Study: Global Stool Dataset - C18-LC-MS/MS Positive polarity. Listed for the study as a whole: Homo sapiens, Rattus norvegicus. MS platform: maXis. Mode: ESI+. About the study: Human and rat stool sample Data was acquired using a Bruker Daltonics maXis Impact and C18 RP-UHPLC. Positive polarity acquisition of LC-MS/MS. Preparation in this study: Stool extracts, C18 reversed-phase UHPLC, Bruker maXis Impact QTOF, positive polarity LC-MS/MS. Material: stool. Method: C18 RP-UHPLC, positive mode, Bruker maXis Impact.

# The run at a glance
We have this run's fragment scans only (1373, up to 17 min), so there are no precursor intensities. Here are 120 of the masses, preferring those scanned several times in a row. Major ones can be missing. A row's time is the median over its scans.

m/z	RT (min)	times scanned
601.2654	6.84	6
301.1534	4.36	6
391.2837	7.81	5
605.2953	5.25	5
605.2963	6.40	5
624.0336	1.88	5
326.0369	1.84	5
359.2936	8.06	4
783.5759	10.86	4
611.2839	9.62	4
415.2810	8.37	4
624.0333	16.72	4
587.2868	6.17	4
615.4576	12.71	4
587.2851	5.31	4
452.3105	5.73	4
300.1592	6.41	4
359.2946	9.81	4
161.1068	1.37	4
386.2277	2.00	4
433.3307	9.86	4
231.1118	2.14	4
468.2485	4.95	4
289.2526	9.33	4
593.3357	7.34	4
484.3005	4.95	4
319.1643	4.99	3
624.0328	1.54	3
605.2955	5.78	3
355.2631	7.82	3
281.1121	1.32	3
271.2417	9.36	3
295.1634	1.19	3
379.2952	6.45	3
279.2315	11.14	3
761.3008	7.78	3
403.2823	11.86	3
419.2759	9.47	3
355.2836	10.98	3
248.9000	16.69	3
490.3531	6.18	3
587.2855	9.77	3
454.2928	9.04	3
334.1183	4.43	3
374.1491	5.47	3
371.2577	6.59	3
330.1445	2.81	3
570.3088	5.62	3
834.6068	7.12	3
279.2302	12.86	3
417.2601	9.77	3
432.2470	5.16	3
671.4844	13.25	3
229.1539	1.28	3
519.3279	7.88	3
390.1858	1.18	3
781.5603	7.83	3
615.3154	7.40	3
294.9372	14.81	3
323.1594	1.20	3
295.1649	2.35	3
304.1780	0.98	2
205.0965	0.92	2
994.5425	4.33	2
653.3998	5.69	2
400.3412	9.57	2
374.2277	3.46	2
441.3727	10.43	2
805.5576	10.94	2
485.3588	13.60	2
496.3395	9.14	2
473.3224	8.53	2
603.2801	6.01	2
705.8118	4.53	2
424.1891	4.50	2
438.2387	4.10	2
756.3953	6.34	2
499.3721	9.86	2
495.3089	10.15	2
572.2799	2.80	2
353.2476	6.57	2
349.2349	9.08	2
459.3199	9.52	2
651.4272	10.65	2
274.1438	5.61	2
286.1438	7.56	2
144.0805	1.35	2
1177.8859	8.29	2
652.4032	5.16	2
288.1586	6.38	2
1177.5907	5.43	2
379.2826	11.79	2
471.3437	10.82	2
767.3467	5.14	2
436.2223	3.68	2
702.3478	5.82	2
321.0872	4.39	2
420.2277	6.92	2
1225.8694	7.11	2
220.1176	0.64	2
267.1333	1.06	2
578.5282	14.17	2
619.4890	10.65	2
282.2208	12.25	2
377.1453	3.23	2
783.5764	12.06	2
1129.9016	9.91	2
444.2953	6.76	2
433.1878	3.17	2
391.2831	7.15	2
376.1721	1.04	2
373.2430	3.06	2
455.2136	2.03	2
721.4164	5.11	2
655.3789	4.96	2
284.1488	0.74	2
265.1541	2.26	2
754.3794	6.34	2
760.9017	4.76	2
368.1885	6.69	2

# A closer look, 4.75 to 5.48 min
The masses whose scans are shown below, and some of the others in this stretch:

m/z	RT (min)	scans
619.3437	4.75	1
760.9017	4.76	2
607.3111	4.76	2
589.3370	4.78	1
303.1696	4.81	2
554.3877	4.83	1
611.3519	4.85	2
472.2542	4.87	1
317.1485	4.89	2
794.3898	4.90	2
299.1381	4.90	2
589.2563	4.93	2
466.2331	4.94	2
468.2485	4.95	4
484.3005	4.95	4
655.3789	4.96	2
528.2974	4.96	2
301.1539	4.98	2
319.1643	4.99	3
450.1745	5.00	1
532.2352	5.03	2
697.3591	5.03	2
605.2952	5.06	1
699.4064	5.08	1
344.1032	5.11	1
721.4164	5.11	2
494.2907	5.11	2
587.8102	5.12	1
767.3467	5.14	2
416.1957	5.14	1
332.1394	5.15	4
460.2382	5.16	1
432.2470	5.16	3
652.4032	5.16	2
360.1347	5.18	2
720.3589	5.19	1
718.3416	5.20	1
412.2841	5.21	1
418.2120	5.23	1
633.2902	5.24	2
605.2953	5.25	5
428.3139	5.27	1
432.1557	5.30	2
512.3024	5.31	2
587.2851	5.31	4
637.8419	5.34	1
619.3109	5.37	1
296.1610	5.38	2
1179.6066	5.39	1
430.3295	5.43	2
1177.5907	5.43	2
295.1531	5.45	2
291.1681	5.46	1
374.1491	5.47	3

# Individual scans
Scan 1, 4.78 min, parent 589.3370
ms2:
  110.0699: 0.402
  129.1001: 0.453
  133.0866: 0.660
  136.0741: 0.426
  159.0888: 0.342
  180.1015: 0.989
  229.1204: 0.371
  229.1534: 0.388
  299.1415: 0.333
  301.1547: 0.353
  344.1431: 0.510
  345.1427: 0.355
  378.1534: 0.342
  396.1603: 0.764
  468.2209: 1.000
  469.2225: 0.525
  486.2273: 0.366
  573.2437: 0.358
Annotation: No confident match or formula.

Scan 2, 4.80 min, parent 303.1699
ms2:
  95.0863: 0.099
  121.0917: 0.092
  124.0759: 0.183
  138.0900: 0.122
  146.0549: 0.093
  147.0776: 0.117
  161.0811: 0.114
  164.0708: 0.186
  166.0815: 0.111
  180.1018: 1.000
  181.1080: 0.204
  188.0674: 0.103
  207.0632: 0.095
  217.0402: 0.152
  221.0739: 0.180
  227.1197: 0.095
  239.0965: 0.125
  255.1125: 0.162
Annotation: Ion C17H23N2O3+, likely [M+H]+ of C17H22N2O3; structure open.
Annotated peaks: m/z 124.0759 C7H10NO+ | m/z 138.0900 C8H12NO+ | m/z 164.0708 C9H10NO2+ | m/z 180.1018 C10H14NO2+ | m/z 255.1125 C15H15N2O2+

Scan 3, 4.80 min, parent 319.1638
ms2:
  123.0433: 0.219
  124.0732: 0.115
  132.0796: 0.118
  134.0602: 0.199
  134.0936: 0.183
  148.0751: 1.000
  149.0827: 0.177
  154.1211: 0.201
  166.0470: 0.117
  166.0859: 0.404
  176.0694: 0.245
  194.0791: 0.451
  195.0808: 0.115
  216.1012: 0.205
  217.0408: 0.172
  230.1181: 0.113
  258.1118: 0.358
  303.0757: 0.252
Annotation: Ion C17H23N2O4+, likely [M+H]+ of C17H22N2O4; structure open. A better scan would help confirm this.
Ranked candidates for C17H22N2O4 [M+H]+: 0.11 CCc1c(Cc2[nH]c(C(=O)O)c(C)c2CC)[nH]c(C(=O)O)c1C | 0.89 none of these
Annotated peaks: m/z 123.0433 C7H7O2+ | m/z 132.0796 C9H10N+ | m/z 134.0602 C8H8NO+ | m/z 148.0751 C9H10NO+ | m/z 149.0827 C9H11NO+• | m/z 154.1211 C9H16NO+ | m/z 166.0859 C9H12NO2+ | m/z 176.0694 C10H10NO2+ | m/z 216.1012 C13H14NO2+ | m/z 258.1118 C15H16NO3+ (C2H7NO lost)

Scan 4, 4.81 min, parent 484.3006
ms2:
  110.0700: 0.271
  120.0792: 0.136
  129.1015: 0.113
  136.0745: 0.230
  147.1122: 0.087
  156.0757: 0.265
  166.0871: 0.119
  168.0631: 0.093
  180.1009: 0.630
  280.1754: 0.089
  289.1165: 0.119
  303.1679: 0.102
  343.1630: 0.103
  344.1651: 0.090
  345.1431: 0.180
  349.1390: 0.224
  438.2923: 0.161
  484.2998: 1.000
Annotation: Low-mass fragments fit 156.0757 C6H10N3O2+, 147.1122 C6H15N2O2+.

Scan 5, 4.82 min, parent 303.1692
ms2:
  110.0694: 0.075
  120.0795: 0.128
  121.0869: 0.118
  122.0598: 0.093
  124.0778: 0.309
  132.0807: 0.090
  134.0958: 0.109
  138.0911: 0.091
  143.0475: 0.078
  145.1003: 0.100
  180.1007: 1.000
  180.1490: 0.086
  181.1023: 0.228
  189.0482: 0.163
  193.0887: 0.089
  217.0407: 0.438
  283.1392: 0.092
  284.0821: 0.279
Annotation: Best ion formula, uncertain: C17H23N2O3+. A better scan would help confirm this.

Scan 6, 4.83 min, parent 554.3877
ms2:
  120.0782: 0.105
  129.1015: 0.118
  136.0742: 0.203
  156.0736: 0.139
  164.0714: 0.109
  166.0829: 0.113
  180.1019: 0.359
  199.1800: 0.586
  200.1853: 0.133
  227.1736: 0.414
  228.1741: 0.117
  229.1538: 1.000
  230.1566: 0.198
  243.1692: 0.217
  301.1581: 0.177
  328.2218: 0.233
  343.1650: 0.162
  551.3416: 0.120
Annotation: Ion C28H52N5O6+, likely [M+H]+ of C28H51N5O6; structure open. A better scan would help confirm this.
Annotated peaks: m/z 129.1015 C6H13N2O+ | m/z 136.0742 C6H8N4+• | m/z 180.1019 C10H14NO2+ | m/z 199.1800 C11H23N2O+ | m/z 229.1538 C11H21N2O3+ | m/z 243.1692 C12H23N2O3+ | m/z 301.1581 C22H21O+ | m/z 328.2218 C16H30N3O4+

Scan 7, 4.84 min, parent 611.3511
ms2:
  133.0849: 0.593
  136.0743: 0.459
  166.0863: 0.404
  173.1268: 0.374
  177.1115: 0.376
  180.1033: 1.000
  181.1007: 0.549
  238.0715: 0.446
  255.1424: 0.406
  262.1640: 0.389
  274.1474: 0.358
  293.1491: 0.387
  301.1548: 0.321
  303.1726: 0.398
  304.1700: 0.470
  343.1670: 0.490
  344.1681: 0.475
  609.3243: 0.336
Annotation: Low-mass fragments fit 166.0863 C9H12NO2+.

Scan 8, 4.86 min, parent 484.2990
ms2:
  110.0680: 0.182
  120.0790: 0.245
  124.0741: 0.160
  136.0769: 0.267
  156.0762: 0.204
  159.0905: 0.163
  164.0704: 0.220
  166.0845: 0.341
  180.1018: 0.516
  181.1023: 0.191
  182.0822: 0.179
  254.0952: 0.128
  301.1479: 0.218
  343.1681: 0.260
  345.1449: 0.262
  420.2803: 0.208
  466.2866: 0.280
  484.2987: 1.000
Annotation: Mass differences fit H2O to 466.2866, CH2O2 + H2O to 420.2803. Low-mass fragments fit 159.0905 C10H11N2+, 156.0762 C6H10N3O2+. Commonly read as 159.0905 (tryptophan immonium), though other structures fit.

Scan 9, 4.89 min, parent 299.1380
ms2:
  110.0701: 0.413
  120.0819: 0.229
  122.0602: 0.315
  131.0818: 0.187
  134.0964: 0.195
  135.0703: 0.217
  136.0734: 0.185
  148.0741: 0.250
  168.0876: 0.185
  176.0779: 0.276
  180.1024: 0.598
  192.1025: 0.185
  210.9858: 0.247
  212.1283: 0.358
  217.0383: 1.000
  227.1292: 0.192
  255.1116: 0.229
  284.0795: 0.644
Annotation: Low-mass fragments fit 134.0964 C9H12N+, 122.0602 C7H8NO+, 110.0701 C5H8N3+. Commonly read as 110.0701 (histidine immonium), though other structures fit.

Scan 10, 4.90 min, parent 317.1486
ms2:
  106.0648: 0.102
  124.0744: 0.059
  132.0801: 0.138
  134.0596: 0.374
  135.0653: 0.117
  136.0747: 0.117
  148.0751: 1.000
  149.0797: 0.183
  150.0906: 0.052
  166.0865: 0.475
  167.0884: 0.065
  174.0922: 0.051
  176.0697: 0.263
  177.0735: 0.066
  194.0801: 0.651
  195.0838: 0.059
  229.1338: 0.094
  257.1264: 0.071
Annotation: Composition C17H21N2O4+; not identified further.
Annotated peaks: m/z 106.0648 C7H8N+ | m/z 124.0744 C7H10NO+ | m/z 132.0801 C9H10N+ | m/z 134.0596 C8H8NO+ | m/z 136.0747 C8H10NO+ | m/z 148.0751 C9H10NO+ | m/z 150.0906 C9H12NO+ | m/z 166.0865 C9H12NO2+ | m/z 176.0697 C10H10NO2+ | m/z 194.0801 C10H12NO3+ | m/z 229.1338 C14H17N2O+ (C3H4O3 lost) | m/z 257.1264 C15H17N2O2+ (C2H4O2 lost)

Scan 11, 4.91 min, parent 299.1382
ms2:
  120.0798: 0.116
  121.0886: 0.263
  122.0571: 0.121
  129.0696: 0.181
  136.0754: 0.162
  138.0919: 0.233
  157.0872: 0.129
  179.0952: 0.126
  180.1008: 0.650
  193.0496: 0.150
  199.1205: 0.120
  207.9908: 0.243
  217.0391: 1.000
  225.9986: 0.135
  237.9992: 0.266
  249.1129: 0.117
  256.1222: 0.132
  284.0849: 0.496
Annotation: Low-mass fragments fit 136.0754 C8H10NO+, 129.0696 C10H9+, 120.0798 C8H10N+. Commonly read as 136.0754 (tyrosine immonium), though other structures fit.

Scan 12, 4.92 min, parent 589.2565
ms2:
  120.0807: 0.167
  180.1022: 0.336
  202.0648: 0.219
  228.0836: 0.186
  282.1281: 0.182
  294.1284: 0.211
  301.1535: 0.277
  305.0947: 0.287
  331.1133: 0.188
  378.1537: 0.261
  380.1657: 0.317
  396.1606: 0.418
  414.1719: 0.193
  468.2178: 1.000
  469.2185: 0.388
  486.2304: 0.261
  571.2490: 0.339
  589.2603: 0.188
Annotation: Low-mass fragments fit 120.0807 C8H10N+. Commonly read as 120.0807 (phenylalanine immonium), though other structures fit. Ranked ion formulas (unconfirmed): C26H41N2O13+ 0.09.

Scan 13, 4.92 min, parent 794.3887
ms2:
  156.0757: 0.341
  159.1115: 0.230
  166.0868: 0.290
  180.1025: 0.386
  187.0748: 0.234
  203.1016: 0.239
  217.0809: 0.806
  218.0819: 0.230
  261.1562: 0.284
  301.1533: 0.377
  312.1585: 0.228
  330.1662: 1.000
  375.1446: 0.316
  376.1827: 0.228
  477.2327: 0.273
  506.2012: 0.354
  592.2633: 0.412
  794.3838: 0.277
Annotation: Low-mass fragments fit 156.0757 C6H10N3O2+.

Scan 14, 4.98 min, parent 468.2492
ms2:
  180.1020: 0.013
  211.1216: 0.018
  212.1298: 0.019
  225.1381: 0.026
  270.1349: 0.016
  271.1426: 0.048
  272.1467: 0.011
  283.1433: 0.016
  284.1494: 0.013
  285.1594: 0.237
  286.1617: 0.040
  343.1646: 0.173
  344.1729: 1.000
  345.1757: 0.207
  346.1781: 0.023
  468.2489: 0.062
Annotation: Composition C26H34N3O5+; not identified further. Possibly formed in the source.
Annotated peaks: m/z 271.1426 C16H19N2O2+ | m/z 285.1594 C17H21N2O2+ | m/z 343.1646 C19H23N2O4+ | m/z 344.1729 C19H24N2O4+• | m/z 468.2489 precursor

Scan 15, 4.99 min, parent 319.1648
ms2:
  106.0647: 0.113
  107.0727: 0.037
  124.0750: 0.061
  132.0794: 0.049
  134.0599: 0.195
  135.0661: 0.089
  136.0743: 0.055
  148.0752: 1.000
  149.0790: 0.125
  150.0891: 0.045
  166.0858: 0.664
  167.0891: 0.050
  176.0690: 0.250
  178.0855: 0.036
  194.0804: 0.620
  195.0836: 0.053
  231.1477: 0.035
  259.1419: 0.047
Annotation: Ion C17H23N2O4+, likely [M+H]+ of C17H22N2O4; structure open.
Annotated peaks: m/z 106.0647 C7H8N+ | m/z 124.0750 C7H10NO+ | m/z 132.0794 C9H10N+ | m/z 134.0599 C8H8NO+ | m/z 136.0743 C8H10NO+ | m/z 148.0752 C9H10NO+ | m/z 166.0858 C9H12NO2+ | m/z 194.0804 C10H12NO3+ | m/z 259.1419 C15H19N2O2+ (C2H4O2 lost)

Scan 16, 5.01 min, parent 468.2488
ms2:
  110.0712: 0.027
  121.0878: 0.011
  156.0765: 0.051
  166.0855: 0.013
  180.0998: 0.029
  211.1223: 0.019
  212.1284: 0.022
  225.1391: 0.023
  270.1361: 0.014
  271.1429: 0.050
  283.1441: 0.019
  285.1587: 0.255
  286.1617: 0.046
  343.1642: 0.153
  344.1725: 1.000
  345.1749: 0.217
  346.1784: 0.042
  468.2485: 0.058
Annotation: Composition C26H34N3O5+; not identified further. Possibly formed in the source.
Annotated peaks: m/z 156.0765 C6H10N3O2+ | m/z 271.1429 C16H19N2O2+ | m/z 285.1587 C17H21N2O2+ | m/z 343.1642 C19H23N2O4+ | m/z 344.1725 C19H24N2O4+• | m/z 468.2485 precursor

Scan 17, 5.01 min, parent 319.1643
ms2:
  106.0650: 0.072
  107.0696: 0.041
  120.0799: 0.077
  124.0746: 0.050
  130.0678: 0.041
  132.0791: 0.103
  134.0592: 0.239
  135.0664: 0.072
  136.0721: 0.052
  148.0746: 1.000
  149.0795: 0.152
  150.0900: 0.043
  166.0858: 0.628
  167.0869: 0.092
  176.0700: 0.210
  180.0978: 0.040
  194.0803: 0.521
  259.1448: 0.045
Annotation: Ion C17H23N2O4+, likely [M+H]+ of C17H22N2O4; structure open.
Annotated peaks: m/z 106.0650 C7H8N+ | m/z 107.0696 C4H11O3+ | m/z 120.0799 C8H10N+ | m/z 124.0746 C7H10NO+ | m/z 134.0592 C8H8NO+ | m/z 148.0746 C9H10NO+ | m/z 150.0900 C9H12NO+ | m/z 166.0858 C9H12NO2+ | m/z 176.0700 C10H10NO2+ | m/z 194.0803 C10H12NO3+

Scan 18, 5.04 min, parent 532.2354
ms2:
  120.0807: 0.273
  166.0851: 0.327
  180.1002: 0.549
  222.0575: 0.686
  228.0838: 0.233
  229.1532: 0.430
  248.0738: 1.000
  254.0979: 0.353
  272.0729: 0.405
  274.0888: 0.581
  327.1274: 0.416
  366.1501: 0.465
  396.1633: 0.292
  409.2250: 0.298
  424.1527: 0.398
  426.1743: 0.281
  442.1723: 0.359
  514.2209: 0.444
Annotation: Low-mass fragments fit 120.0807 C8H10N+. Commonly read as 120.0807 (phenylalanine immonium), though other structures fit.

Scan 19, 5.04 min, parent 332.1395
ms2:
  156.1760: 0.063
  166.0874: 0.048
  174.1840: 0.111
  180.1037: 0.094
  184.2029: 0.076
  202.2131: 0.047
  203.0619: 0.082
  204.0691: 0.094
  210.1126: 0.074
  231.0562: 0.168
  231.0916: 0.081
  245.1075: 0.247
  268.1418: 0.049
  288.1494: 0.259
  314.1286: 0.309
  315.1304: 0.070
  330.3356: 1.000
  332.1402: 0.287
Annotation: Ion C17H19FN3O3+, likely [M+H]+ of C17H18FN3O3; structure open.

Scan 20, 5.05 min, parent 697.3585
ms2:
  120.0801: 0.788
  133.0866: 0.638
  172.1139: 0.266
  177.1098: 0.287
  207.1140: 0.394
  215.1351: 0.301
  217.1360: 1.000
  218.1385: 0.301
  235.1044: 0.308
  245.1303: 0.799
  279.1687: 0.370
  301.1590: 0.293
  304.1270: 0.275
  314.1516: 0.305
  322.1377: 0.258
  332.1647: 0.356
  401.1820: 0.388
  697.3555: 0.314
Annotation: Low-mass fragments fit 120.0801 C8H10N+. Commonly read as 120.0801 (phenylalanine immonium), though other structures fit.

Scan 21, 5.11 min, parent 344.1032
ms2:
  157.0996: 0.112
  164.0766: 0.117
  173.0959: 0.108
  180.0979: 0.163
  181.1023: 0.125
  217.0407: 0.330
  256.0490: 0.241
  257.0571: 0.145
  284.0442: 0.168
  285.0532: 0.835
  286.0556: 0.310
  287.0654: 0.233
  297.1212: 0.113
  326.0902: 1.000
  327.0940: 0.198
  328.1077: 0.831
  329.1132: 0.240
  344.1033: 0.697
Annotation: No annotation.

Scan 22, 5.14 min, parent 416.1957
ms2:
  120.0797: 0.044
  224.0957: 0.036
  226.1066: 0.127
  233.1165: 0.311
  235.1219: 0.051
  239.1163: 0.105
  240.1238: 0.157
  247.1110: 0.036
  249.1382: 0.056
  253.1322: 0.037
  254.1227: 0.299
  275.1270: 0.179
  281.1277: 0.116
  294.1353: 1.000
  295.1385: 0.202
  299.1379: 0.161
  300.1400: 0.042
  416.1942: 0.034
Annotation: No annotation.

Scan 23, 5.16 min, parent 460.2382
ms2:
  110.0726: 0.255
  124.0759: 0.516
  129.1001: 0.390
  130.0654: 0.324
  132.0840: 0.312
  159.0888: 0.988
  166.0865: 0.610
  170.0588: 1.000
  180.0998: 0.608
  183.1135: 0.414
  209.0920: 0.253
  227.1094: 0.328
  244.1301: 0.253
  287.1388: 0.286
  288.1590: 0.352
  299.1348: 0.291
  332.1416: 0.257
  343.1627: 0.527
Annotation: Low-mass fragments fit 166.0865 C9H12NO2+, 130.0654 C9H8N+, 124.0759 C7H10NO+. Commonly read as 130.0654 (indole methylene), though other structures fit.

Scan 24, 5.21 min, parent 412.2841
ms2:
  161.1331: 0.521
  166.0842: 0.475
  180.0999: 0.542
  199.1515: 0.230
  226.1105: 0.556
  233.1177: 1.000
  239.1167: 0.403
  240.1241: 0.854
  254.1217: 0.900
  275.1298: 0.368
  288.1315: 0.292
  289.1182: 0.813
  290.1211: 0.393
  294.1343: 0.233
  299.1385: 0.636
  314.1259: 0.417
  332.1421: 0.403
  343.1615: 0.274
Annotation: Best ion formula, uncertain: C26H38NO3+. Much of the strong signal is not assigned to this ion.

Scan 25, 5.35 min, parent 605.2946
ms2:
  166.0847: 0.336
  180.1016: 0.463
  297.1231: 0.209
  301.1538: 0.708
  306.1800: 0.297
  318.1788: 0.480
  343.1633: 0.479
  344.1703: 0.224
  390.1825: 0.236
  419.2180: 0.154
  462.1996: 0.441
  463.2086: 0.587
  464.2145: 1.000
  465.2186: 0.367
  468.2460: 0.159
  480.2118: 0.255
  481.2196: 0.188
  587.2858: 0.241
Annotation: Ion C33H41N4O7+, likely [M+H]+ of C33H40N4O7; structure open.
Annotated peaks: m/z 180.1016 C10H14NO2+ | m/z 297.1231 C17H17N2O3+ | m/z 301.1538 C17H21N2O3+ | m/z 306.1800 C16H24N3O3+ | m/z 318.1788 C17H24N3O3+ | m/z 343.1633 C19H23N2O4+ | m/z 344.1703 C16H26NO7+ | m/z 390.1825 C25H26O4+• | m/z 462.1996 C26H28N3O5+ | m/z 464.2145 C26H30N3O5+ | m/z 468.2460 C26H34N3O5+ | m/z 480.2118 C26H30N3O6+ | m/z 481.2196 C28H33O7+ | m/z 587.2858 C33H39N4O6+ (H2O lost)

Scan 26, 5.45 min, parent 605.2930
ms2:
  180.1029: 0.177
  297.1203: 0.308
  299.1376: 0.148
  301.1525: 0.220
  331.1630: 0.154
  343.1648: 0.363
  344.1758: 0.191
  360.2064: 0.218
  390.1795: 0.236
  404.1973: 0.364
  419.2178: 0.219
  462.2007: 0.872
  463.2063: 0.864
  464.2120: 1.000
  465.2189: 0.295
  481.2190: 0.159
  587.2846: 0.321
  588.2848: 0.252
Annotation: Best ion formula, uncertain: C33H41N4O7+. A better scan would help confirm this.
Annotated peaks: m/z 297.1203 C14H19NO6+• | m/z 299.1376 C17H19N2O3+ | m/z 301.1525 C17H21N2O3+ | m/z 331.1630 C18H23N2O4+ | m/z 343.1648 C19H23N2O4+ | m/z 360.2064 C23H26N3O+ | m/z 390.1795 C23H24N3O3+ | m/z 419.2178 C22H31N2O6+ | m/z 462.2007 C26H28N3O5+ | m/z 463.2063 C26H29N3O5+• | m/z 587.2846 C33H39N4O6+ (H2O lost)

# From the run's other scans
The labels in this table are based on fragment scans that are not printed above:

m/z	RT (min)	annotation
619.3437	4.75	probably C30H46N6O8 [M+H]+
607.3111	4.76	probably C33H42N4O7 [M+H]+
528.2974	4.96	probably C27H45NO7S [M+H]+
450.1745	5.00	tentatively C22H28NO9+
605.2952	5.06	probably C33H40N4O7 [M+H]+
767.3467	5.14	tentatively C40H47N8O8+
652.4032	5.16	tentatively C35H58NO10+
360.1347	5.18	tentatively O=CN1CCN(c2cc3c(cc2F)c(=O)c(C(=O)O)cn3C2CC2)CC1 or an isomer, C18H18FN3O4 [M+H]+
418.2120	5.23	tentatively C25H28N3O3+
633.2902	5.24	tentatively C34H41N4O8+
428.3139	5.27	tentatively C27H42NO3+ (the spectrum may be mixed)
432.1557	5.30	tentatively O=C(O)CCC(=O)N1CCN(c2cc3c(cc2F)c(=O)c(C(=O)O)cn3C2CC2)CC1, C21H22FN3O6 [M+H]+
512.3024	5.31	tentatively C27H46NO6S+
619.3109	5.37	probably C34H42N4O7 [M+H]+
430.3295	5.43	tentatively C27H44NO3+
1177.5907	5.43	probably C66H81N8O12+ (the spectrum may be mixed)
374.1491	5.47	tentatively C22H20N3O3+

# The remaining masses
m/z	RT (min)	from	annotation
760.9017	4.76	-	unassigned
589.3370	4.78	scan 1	unassigned
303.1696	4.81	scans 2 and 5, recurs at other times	probably C17H22N2O3 [M+H]+ (perhaps background, or a peak's tail)
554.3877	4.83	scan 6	probably C28H51N5O6 [M+H]+
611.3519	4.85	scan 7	unassigned
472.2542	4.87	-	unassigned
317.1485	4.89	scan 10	C17H21N2O4+
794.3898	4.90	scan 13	unassigned
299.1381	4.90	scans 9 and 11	unassigned
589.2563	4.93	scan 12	unassigned
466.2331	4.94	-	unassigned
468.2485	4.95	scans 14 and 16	probably C26H34N3O5+
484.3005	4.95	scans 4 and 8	unassigned
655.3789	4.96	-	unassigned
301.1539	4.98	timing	probably [M+H-H2O]+ of the molecule that gives 319.1643 (C17H22N2O4)
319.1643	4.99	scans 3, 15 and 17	probably C17H22N2O4 [M+H]+
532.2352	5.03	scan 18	unassigned
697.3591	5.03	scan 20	unassigned
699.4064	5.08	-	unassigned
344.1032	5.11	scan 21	unassigned
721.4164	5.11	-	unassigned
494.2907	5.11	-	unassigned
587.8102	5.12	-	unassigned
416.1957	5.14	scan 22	unassigned
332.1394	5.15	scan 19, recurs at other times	probably C17H18FN3O3 [M+H]+ (perhaps background, or a peak's tail)
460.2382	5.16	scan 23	unassigned
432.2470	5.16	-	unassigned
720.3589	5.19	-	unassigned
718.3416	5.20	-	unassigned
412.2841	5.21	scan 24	tentatively C26H38NO3+ (the spectrum may be mixed)
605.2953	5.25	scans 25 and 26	probably C33H40N4O7 [M+H]+
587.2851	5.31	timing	probably [M+H-H2O]+ of the molecule that gives 605.2953 (C33H40N4O7)
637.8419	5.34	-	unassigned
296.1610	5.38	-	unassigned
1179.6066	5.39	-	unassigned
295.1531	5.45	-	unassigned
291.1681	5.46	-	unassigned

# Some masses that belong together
- At 4.99 min, 2 masses probably come from one molecule, C17H22N2O4: 319.1643 [M+H]+ and 301.1539 [M+H-H2O]+.
- At 5.25 min, 2 masses probably come from one molecule, C33H40N4O7: 605.2953 [M+H]+ and 587.2851 [M+H-H2O]+.